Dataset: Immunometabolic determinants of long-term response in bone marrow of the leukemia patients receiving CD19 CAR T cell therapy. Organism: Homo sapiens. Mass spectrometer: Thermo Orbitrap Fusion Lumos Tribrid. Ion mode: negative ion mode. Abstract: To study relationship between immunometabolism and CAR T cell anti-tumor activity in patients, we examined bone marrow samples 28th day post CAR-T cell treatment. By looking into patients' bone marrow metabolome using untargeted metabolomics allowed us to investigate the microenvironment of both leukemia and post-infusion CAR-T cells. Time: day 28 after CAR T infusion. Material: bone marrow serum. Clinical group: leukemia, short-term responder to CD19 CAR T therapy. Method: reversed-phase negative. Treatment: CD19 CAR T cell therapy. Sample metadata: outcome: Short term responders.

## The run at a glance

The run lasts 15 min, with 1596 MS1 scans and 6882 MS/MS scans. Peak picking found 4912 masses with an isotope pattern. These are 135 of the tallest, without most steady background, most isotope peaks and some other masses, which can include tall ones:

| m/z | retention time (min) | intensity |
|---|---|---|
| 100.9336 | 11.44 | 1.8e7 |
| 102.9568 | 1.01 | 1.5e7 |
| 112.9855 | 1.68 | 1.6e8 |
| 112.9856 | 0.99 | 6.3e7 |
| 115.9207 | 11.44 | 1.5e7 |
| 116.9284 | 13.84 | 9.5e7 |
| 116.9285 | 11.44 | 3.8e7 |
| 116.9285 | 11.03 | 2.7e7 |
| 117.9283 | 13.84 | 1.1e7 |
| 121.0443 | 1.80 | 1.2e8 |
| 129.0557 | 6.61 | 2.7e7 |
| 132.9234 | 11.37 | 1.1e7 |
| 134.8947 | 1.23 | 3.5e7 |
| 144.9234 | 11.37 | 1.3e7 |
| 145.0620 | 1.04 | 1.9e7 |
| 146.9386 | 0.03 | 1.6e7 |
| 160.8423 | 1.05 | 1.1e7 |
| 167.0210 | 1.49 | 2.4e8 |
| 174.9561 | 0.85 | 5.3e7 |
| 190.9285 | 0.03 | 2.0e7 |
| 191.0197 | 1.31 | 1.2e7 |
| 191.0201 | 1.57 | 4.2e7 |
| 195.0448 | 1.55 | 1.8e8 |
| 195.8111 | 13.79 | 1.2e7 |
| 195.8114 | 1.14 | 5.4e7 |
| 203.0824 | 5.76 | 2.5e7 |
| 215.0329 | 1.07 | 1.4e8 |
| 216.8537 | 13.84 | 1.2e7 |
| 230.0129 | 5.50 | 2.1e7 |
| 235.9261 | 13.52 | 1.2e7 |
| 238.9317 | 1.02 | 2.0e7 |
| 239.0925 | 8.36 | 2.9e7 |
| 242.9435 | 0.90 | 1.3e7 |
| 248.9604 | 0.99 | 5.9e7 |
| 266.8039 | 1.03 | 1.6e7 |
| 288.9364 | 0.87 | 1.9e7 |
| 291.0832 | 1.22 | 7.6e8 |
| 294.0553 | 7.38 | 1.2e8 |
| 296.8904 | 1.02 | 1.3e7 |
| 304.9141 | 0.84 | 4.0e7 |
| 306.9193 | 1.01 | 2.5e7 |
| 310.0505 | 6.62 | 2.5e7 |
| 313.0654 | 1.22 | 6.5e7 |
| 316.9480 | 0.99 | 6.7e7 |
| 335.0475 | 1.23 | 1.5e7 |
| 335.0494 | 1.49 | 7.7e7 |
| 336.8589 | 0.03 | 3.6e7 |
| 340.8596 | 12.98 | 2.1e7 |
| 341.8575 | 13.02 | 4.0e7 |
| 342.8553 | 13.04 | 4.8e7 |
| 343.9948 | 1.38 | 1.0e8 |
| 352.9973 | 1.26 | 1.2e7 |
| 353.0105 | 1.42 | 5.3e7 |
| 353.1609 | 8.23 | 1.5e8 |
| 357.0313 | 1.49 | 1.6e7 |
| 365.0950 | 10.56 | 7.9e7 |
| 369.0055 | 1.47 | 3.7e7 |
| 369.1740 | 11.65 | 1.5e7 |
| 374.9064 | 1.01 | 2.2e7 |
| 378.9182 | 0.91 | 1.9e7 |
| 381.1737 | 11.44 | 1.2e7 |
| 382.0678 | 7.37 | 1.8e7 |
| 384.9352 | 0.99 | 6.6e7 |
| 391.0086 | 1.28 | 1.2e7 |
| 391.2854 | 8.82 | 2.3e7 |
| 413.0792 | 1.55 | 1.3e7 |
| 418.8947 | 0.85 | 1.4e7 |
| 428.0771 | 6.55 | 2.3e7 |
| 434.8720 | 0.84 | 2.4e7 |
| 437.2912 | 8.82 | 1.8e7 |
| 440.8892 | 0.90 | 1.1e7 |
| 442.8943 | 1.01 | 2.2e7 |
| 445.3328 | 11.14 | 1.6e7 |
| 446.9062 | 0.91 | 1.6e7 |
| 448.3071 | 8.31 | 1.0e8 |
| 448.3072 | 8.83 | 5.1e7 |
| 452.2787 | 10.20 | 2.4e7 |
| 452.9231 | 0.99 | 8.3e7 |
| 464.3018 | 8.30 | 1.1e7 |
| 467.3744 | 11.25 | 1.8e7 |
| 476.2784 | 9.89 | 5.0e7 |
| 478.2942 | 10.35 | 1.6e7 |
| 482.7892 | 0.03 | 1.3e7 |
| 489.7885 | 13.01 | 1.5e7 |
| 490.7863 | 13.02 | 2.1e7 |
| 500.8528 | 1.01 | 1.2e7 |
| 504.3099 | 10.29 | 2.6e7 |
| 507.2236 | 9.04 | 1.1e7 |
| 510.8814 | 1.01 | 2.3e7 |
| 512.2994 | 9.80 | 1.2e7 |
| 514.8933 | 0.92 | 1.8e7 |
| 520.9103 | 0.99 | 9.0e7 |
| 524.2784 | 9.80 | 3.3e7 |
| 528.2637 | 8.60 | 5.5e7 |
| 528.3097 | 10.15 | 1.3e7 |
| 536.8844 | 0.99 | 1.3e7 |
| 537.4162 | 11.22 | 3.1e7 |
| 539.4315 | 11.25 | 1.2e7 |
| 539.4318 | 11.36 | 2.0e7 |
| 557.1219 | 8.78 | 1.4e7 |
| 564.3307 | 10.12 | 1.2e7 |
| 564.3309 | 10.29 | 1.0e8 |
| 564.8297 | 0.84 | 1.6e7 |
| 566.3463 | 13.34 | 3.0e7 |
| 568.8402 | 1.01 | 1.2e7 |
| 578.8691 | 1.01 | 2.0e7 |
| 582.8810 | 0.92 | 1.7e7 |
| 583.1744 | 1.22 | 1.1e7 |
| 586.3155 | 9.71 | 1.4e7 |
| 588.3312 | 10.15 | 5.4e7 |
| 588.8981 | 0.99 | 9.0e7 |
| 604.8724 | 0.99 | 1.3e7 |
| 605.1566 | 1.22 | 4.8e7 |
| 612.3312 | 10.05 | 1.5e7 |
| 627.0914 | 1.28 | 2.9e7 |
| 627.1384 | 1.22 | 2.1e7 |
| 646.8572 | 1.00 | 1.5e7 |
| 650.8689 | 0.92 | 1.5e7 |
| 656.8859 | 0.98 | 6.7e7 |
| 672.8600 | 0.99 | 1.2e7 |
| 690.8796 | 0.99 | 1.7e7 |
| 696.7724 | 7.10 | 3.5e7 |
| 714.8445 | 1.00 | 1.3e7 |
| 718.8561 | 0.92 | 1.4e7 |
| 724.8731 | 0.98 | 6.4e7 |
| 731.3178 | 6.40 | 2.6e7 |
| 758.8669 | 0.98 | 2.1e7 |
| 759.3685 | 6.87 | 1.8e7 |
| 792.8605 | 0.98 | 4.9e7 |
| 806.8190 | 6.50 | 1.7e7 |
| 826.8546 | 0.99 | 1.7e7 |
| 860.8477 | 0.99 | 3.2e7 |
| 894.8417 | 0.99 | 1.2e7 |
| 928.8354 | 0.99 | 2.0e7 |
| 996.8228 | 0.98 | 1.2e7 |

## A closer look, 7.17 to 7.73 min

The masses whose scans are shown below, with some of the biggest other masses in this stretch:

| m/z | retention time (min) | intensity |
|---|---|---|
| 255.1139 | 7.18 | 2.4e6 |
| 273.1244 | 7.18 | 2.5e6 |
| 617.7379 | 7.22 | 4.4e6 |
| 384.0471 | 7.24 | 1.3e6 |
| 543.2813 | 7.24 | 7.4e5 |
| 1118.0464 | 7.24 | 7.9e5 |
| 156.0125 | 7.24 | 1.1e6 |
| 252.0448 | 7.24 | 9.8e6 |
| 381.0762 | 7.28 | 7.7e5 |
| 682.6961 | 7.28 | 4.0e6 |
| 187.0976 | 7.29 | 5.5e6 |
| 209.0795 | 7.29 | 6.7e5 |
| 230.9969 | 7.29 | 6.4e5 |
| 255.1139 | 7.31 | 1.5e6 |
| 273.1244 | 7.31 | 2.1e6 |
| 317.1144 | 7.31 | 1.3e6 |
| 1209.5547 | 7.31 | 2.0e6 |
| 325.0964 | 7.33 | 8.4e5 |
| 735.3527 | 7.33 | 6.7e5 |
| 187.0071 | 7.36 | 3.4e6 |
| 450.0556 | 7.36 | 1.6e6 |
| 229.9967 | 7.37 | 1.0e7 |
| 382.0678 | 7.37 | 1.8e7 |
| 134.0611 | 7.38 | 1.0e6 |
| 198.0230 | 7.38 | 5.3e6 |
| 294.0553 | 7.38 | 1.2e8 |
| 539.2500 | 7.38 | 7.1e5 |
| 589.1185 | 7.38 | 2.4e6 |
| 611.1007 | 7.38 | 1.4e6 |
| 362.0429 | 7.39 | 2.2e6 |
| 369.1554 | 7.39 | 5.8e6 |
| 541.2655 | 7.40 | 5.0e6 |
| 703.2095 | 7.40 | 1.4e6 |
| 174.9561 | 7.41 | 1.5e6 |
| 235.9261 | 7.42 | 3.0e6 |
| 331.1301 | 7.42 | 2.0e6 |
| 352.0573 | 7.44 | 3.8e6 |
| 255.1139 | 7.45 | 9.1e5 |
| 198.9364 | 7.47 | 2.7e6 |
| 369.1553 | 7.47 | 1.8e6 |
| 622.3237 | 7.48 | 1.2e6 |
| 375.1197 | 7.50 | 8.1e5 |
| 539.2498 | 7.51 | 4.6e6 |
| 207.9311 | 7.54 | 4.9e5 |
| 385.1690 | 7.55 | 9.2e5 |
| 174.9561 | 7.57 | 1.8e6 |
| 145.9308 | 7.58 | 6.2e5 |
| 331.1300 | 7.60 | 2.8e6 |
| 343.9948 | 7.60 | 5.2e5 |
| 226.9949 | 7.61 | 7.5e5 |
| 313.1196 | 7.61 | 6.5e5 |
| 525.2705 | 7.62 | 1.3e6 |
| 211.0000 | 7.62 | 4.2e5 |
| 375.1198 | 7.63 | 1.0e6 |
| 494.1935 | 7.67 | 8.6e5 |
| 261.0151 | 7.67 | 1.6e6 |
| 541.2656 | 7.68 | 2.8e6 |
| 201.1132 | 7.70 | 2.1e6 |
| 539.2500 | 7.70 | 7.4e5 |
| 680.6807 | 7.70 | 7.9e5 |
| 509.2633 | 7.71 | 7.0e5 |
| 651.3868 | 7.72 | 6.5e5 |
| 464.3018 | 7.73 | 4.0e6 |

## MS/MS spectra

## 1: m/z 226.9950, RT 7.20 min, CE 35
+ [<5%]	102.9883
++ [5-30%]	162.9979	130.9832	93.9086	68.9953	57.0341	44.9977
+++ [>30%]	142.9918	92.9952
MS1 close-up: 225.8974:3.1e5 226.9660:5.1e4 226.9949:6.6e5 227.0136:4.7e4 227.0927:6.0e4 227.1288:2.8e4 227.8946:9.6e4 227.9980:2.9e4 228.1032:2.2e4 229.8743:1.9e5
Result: Ion formula C5H2F7O2-; adduct and structure open.
Fragment ions:
- m/z 162.9979 C4HF6- (loss of CHFO2)
- m/z 142.9918 C4F5- (loss of CH2F2O2)
- m/z 92.9952 C3F3- (loss of C2H2F4O2)
- m/z 68.9953 CF3- (loss of C4H2F4O2)
- m/z 44.9977 CHO2- (loss of C4HF7)

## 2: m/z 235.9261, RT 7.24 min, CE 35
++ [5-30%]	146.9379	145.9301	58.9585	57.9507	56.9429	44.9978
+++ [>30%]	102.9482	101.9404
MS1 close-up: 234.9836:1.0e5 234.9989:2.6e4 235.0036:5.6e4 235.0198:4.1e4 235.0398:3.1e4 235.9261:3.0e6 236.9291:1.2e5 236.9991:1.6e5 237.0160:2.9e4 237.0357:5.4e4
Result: Likely inorganic or metal-containing ion.

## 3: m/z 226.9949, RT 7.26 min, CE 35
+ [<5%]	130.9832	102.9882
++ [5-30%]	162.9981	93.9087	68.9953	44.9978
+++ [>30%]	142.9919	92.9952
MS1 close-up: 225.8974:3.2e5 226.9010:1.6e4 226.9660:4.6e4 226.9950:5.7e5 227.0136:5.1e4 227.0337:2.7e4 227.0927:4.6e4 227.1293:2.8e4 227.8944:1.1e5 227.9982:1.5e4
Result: Ion formula C5H2F7O2-; adduct and structure open.
Fragment ions:
- m/z 162.9981 C4HF6- (loss of CHFO2)
- m/z 142.9919 C4F5- (loss of CH2F2O2)
- m/z 92.9952 C3F3- (loss of C2H2F4O2)
- m/z 68.9953 CF3- (loss of C4H2F4O2)
- m/z 44.9978 CHO2- (loss of C4HF7)

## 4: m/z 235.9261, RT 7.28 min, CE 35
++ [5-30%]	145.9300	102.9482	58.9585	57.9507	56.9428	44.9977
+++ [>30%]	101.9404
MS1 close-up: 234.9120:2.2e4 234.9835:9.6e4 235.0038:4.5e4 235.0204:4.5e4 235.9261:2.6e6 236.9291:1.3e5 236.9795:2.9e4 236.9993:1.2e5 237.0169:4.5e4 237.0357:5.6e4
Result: Likely inorganic or metal-containing ion.

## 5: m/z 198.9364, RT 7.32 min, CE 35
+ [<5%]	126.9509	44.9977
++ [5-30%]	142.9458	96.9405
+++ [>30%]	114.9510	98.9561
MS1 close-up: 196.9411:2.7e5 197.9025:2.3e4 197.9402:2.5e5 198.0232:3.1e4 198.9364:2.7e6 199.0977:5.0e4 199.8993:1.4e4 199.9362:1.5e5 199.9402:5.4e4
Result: Likely inorganic or metal-containing ion.

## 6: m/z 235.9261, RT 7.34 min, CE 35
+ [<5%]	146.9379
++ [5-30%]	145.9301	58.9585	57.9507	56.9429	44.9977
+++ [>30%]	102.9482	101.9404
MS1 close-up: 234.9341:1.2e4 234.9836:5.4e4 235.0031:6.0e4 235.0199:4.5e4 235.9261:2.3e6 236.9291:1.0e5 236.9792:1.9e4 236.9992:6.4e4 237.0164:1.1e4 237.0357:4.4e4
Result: Likely inorganic or metal-containing ion.

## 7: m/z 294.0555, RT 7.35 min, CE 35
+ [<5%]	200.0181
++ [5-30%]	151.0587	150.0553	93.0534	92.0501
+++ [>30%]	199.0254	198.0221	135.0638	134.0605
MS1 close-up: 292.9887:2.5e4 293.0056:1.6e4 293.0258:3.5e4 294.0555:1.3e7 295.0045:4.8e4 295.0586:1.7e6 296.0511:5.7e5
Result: Ion formula C12H12N3O4S-; adduct and structure open.

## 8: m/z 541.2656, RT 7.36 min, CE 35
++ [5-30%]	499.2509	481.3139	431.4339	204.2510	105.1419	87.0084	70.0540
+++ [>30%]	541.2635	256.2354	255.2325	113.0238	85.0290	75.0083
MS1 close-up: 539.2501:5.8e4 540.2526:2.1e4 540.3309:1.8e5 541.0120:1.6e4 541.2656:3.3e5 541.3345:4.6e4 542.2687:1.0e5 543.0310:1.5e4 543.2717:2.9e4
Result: Ion formula probably C27H41O11-.
Fragment ions:
- m/z 541.2635 precursor
- m/z 499.2509 C25H39O10- (loss of C2H2O)
- m/z 255.2325 C16H31O2-
- m/z 113.0238 C5H5O3-
- m/z 87.0084 C3H3O3-
- m/z 85.0290 C4H5O2-
- m/z 75.0083 C2H3O3-
Structure candidates for C27H42O11 [M-H]-, most likely first:
- CC12CCC(O)CC1CCC1C2C(O)CC2(C)C1CCC2(O)C(=O)COC1OC(C(=O)O)C(O)C(O)C1O 34%
- Cortolone-3-glucuronide, CC12CC(OC3OC(C(=O)O)C(O)C(O)C3O)CCC1CCC1C2C(=O)CC2(C)C1CCC2(O)C(O)CO 20%
- CC12CCC(OC3OC(C(=O)O)C(O)C(O)C3O)CC1CCC1C2C(O)CC2(C)C1CCC2(O)C(=O)CO 5%
- other 41%

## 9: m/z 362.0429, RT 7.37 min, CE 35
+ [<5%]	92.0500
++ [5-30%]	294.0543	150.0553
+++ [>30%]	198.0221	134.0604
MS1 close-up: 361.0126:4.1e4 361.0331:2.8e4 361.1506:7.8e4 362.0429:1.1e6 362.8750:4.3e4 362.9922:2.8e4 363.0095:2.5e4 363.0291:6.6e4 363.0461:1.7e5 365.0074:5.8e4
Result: Appears at about the same time as scan 7, and together they fit one molecule, C12H13N3O4S, as [M-H]- there and [M-H+HCOONa]- here. The ion is then C13H13N3NaO6S-.
Fragment ions:
- m/z 294.0543 C12H12N3O4S- (loss of CHNaO2)
- m/z 198.0221 C8H8NO3S- (loss of C5H5N2NaO3)
- m/z 150.0553 C8H8NO2-
- m/z 134.0604 C8H8NO-
- m/z 92.0500 C6H6N-

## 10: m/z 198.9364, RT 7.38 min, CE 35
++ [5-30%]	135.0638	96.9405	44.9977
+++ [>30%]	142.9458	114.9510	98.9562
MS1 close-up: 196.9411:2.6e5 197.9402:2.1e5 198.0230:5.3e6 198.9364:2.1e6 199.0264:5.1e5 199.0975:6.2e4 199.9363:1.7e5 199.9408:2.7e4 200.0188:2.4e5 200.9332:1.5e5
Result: Likely inorganic or metal-containing ion.

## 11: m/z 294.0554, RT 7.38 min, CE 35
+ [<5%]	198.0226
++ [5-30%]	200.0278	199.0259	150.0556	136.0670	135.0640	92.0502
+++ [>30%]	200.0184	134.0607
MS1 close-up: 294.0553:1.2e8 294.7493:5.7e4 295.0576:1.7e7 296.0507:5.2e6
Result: [M-H]- of C12H13N3O4S: Acetyl-sulfamethoxazole, CC(=O)Nc1ccc(S(=O)(=O)Nc2cc(C)on2)cc1, or an isomer much like it. Likely class: Benzene and substituted derivatives.
Fragment ions:
- m/z 200.0278 C10H6N3S- (loss of C2H6O4)
- m/z 198.0226 C8H8NO3S- (loss of C4H4N2O)
- m/z 150.0556 C8H8NO2- (loss of C4H4N2O2S)
- m/z 134.0607 C8H8NO- (loss of C4H4N2O3S)
- m/z 92.0502 C6H6N-
Structure candidates for C12H13N3O4S [M-H]-, most likely first:
- Acetyl-sulfamethoxazole, CC(=O)Nc1ccc(S(=O)(=O)Nc2cc(C)on2)cc1 49%
- other 51%

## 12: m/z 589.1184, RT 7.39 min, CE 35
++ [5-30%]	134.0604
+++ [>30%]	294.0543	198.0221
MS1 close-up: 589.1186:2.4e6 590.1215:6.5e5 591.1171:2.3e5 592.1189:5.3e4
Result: Comes out with scan 11, and the two masses fit one molecule, C12H13N3O4S, as [M-H]- there and [2M-H]- here. The ion is then C24H25N6O8S2-.
Fragment ions:
- m/z 198.0221 C8H8NO3S-
- m/z 134.0604 C8H8NO-

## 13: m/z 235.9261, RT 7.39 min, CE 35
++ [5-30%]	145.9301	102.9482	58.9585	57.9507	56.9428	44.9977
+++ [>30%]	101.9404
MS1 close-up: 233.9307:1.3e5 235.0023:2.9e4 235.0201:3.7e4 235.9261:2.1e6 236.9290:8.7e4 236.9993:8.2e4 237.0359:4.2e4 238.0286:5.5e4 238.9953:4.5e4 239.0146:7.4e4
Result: Likely inorganic or metal-containing ion.

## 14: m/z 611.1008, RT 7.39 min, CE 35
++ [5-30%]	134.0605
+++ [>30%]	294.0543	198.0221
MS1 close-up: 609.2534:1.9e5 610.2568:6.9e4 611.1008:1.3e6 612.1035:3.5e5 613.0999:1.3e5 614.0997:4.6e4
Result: Comes out with scan 11, and together they fit one molecule, C12H13N3O4S, as [M-H]- there and [2M+Na-2H]- here. The ion is then C24H24N6NaO8S2-.
Fragment ions:
- m/z 198.0221 C8H8NO3S-
- m/z 134.0605 C8H8NO-

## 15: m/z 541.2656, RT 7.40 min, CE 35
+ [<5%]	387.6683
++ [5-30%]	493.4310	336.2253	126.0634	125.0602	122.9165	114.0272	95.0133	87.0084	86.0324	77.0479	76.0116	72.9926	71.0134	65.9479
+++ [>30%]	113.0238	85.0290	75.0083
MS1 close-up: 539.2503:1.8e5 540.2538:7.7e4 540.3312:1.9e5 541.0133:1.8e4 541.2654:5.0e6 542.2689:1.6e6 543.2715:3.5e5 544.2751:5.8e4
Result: Likely formula C27H42O11 ([M-H]-, ion C27H41O11-). Likely class: Steroids and steroid derivatives.
Fragment ions:
- m/z 125.0602 C7H9O2-
- m/z 113.0238 C5H5O3-
- m/z 95.0133 C5H3O2-
- m/z 87.0084 C3H3O3-
- m/z 85.0290 C4H5O2-
- m/z 75.0083 C2H3O3-
- m/z 72.9926 C2HO3-
- m/z 71.0134 C3H3O2-
Structure candidates for C27H42O11 [M-H]-, most likely first:
- Cortolone-3-glucuronide, CC12CC(OC3OC(C(=O)O)C(O)C(O)C3O)CCC1CCC1C2C(=O)CC2(C)C1CCC2(O)C(O)CO 24%
- CC12CCC(O)CC1CCC1C2C(O)CC2(C)C1CCC2(O)C(=O)COC1OC(C(=O)O)C(O)C(O)C1O 13%
- CC12CCC(OC3OC(C(=O)O)C(O)C(O)C3O)CC1CCC1C2C(O)CC2(C)C1CCC2(O)C(=O)CO 13%
- other 50%

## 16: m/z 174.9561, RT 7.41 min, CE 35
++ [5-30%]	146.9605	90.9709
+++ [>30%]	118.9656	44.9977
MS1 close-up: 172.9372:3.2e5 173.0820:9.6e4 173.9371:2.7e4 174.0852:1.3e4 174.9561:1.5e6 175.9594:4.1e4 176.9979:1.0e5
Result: Likely inorganic or metal-containing ion.

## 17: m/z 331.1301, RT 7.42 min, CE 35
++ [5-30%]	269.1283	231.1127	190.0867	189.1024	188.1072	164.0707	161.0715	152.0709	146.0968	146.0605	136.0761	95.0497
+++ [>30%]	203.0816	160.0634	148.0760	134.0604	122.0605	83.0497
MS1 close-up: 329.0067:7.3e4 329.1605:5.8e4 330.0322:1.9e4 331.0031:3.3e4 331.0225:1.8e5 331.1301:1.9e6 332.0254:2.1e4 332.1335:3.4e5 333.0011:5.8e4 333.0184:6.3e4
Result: Likely formula C17H20N2O5 ([M-H]-, ion C17H19N2O5-).
Fragment ions:
- m/z 269.1283 C16H17N2O2- (loss of CH2O3)
- m/z 231.1127 C13H15N2O2- (loss of C4H4O3)
- m/z 203.0816 C11H11N2O2- (loss of C6H8O3)
- m/z 190.0867 C11H12NO2- (loss of C6H7NO3)
- m/z 189.1024 C11H13N2O- (loss of C6H6O4)
- m/z 188.1072 C12H14NO- (loss of C5H5NO4)
- m/z 164.0707 C9H10NO2- (loss of C8H9NO3)
- m/z 161.0715 C9H9N2O- (loss of C8H10O4)
- m/z 160.0634 C9H8N2O-•
- m/z 152.0709 C8H10NO2- (loss of C9H9NO3)
- m/z 148.0760 C9H10NO- (loss of C8H9NO4)
- m/z 146.0968 C10H12N- (loss of C7H7NO5)
- m/z 146.0605 C9H8NO- (loss of C8H11NO4)
- m/z 136.0761 C8H10NO- (loss of C9H9NO4)
- m/z 134.0604 C8H8NO- (loss of C9H11NO4)
- m/z 122.0605 C7H8NO-
- m/z 95.0497 C6H7O-
- m/z 83.0497 C5H7O-

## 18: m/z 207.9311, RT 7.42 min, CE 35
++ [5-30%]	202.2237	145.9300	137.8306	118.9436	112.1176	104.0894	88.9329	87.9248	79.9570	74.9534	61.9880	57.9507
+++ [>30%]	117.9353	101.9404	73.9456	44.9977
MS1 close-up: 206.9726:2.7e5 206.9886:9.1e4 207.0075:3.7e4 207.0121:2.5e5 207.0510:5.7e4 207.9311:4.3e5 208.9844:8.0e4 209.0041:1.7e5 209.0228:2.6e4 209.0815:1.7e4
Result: Likely inorganic or metal-containing ion.

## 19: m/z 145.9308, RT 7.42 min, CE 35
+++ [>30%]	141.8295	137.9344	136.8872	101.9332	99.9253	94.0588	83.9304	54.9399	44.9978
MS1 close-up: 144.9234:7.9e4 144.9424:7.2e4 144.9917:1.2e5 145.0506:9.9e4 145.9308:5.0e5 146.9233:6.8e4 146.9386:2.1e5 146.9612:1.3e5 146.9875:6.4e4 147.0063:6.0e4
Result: Likely inorganic or metal-containing ion.

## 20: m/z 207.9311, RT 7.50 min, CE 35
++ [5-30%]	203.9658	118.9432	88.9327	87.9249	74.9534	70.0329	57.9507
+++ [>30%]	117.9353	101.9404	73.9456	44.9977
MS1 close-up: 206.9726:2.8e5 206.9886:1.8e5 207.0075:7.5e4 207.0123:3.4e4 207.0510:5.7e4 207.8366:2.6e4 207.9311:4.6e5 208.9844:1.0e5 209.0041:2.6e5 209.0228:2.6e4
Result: Likely inorganic or metal-containing ion.

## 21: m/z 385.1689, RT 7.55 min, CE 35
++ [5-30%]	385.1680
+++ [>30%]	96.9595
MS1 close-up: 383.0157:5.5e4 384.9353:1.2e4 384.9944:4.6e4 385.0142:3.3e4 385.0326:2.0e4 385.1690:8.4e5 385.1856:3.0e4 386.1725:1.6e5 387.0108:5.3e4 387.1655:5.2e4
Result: Likely formula C19H30O6S ([M-H]-, ion C19H29O6S-). Likely class: Steroids and steroid derivatives.
Fragment ions:
- m/z 385.1680 precursor
- m/z 96.9595 HO4S-
Structure candidates for C19H30O6S [M-H]-, most likely first:
- CC12CCC(OS(=O)(=O)O)CC1=CCC1C2CCC2(C)C(O)C(O)CC12 13%
- 11-beta-Hydroxyandrosterone-3-sulfate, CC12CC(O)C3C(CCC4CC(OS(=O)(=O)O)CCC43C)C1CCC2=O 10%
- other 77%

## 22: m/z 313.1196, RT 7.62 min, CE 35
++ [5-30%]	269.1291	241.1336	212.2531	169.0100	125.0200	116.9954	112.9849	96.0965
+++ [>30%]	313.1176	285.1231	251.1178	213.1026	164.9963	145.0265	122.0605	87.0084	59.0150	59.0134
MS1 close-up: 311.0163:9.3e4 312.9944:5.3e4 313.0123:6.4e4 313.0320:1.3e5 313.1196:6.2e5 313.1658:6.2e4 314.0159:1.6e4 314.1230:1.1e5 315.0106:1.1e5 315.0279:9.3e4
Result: Likely formula C17H18N2O4 ([M-H]-, ion C17H17N2O4-). This scan alone may not settle the call.
Fragment ions:
- m/z 313.1176 precursor
- m/z 285.1231 C16H17N2O3- (loss of CO)
- m/z 269.1291 C16H17N2O2- (loss of CO2)
- m/z 251.1178 C16H15N2O- (loss of CH2O3)
- m/z 241.1336 C15H17N2O- (loss of C2O3)
- m/z 213.1026 C13H13N2O- (loss of C4H4O3)
- m/z 122.0605 C7H8NO- (loss of C10H9NO3)
- m/z 87.0084 C3H3O3-
- m/z 59.0134 C2H3O2-
Structure candidates for C17H18N2O4 [M-H]-, most likely first:
- C=CC1=C(C)C(=O)NC1=Cc1[nH]c(C=O)c(CCC(=O)O)c1C 22%
- C=CC1=C(C)C(=Cc2[nH]c(C=O)c(CCC(=O)O)c2C)NC1=O 15%
- other 63%

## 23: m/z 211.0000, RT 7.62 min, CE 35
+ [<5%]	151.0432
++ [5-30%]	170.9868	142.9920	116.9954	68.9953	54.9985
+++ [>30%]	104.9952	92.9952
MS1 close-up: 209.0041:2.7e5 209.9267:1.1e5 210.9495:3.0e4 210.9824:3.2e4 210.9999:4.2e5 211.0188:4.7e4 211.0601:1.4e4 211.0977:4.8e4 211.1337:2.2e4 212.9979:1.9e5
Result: Ion formula probably C5H2F7O-.
Fragment ions:
- m/z 142.9920 C4F5- (loss of CH2F2O)
- m/z 116.9954 C2HF4O- (loss of C3HF3)
- m/z 104.9952 C4F3-
- m/z 92.9952 C3F3- (loss of C2H2F4O)
- m/z 68.9953 CF3- (loss of C4H2F4O)
- m/z 54.9985 C3F-

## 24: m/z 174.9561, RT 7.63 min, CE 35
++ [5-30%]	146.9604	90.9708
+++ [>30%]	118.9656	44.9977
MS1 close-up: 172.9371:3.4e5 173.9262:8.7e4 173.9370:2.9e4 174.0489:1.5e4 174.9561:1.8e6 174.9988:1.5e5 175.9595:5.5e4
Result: Likely inorganic or metal-containing ion.

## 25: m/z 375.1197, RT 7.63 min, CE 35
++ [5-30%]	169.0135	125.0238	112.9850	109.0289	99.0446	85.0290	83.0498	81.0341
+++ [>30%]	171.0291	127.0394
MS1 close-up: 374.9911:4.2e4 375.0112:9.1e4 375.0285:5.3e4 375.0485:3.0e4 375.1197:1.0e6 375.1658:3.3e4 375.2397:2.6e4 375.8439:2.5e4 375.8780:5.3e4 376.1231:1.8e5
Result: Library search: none. Formula: undetermined.

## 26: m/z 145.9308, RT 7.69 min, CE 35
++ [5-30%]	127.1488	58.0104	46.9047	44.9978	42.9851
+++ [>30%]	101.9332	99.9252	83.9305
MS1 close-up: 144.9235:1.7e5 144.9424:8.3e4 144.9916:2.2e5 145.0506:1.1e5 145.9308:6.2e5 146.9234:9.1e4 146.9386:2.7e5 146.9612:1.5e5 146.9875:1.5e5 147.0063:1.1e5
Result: Likely inorganic or metal-containing ion.

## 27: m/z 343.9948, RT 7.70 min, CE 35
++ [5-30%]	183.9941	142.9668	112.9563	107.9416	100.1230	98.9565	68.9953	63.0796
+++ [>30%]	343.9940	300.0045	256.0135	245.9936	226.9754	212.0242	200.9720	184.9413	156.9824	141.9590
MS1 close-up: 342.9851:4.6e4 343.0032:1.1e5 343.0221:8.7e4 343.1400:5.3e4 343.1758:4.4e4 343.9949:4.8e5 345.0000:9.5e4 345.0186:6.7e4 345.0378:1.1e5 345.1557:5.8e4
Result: Likely inorganic or metal-containing ion.

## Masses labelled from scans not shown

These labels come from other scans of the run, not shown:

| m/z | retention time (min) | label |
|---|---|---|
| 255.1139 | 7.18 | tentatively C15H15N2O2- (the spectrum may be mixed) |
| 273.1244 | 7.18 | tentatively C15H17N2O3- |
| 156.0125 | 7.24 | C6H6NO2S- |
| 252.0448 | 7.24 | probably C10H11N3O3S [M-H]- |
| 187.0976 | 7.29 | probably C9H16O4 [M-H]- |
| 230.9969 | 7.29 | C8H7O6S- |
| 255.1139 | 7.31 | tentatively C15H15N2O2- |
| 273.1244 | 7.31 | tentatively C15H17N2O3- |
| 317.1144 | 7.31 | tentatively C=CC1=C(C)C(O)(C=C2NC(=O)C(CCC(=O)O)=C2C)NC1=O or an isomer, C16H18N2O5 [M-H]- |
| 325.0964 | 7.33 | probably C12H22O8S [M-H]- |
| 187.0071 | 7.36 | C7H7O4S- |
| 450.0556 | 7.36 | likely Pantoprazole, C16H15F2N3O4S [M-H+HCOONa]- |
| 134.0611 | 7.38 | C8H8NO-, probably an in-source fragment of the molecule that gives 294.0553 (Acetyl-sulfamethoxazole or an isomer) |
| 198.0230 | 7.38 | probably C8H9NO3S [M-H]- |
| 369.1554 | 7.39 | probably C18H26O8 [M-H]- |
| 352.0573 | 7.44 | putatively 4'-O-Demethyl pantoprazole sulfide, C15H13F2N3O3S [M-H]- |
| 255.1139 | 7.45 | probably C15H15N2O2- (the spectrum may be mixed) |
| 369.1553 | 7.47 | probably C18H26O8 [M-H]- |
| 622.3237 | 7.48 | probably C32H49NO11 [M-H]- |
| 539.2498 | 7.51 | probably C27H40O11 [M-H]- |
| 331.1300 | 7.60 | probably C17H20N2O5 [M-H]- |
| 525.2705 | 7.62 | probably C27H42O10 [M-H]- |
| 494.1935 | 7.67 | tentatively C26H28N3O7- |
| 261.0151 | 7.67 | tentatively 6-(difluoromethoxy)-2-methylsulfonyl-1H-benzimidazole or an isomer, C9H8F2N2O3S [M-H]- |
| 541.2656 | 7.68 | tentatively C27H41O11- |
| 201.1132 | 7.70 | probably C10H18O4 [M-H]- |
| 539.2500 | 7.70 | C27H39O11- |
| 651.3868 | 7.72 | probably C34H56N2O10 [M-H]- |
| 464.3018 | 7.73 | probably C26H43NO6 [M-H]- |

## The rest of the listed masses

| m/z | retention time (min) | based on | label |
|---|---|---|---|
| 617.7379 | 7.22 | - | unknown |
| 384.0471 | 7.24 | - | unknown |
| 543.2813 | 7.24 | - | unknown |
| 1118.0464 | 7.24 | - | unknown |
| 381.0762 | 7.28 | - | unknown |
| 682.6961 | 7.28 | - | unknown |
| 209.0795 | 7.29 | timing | probably [M+Na-2H]- of the molecule that gives 187.0976 (C9H16O4) |
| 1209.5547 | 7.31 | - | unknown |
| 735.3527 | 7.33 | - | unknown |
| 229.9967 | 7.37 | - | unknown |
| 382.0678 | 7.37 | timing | probably [M-H]- of the molecule that gives 450.0556 (likely Pantoprazole) |
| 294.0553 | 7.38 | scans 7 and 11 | Acetyl-sulfamethoxazole or an isomer, C12H13N3O4S [M-H]- |
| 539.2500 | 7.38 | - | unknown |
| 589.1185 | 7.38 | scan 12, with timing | probably [2M-H]- of the molecule that gives 294.0553 (Acetyl-sulfamethoxazole or an isomer) |
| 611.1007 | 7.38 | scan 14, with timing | probably [2M+Na-2H]- of the molecule that gives 294.0553 (Acetyl-sulfamethoxazole or an isomer) |
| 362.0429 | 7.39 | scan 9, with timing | probably [M-H+HCOONa]- of the molecule that gives 294.0553 (Acetyl-sulfamethoxazole or an isomer) |
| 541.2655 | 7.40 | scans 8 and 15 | probably C27H42O11 [M-H]- |
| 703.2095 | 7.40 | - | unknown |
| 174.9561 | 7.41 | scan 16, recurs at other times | probably an inorganic or metal-containing ion (perhaps background, or a peak's tail) |
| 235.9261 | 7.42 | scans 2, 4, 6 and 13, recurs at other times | probably an inorganic or metal-containing ion (perhaps background, or a peak's tail) |
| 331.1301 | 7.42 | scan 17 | probably C17H20N2O5 [M-H]- |
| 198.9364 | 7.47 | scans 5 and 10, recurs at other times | probably an inorganic or metal-containing ion (perhaps background, or a peak's tail) |
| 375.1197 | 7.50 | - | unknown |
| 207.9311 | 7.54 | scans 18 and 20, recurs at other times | probably an inorganic or metal-containing ion (perhaps background, or a peak's tail) |
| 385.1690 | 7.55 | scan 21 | probably C19H30O6S [M-H]- |
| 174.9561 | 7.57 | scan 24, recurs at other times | probably an inorganic or metal-containing ion (perhaps background, or a peak's tail) |
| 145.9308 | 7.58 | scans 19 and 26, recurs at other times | probably an inorganic or metal-containing ion (perhaps background, or a peak's tail) |
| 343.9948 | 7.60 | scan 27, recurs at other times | probably an inorganic or metal-containing ion (perhaps background, or a peak's tail) |
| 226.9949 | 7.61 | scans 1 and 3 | C5H2F7O2- |
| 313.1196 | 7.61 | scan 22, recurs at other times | probably C17H18N2O4 [M-H]- (perhaps background, or a peak's tail) |
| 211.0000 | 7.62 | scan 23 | tentatively C5H2F7O- |
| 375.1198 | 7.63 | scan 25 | unknown |
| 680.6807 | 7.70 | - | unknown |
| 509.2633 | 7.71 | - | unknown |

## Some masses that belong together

- At 7.29 min, 2 masses probably come from one molecule, C9H16O4: 187.0976 [M-H]- and 209.0795 [M+Na-2H]-.
- At 7.36 min, 2 masses probably come from one molecule, likely Pantoprazole (C16H15F2N3O4S): 450.0556 [M-H+HCOONa]- and 382.0678 [M-H]-.
- At 7.38 min, 5 masses probably come from one molecule, Acetyl-sulfamethoxazole or an isomer (C12H13N3O4S): 294.0553 [M-H]-, 362.0429 [M-H+HCOONa]-, 589.1185 [2M-H]-, 611.1007 [2M+Na-2H]- and 134.0611 fragment.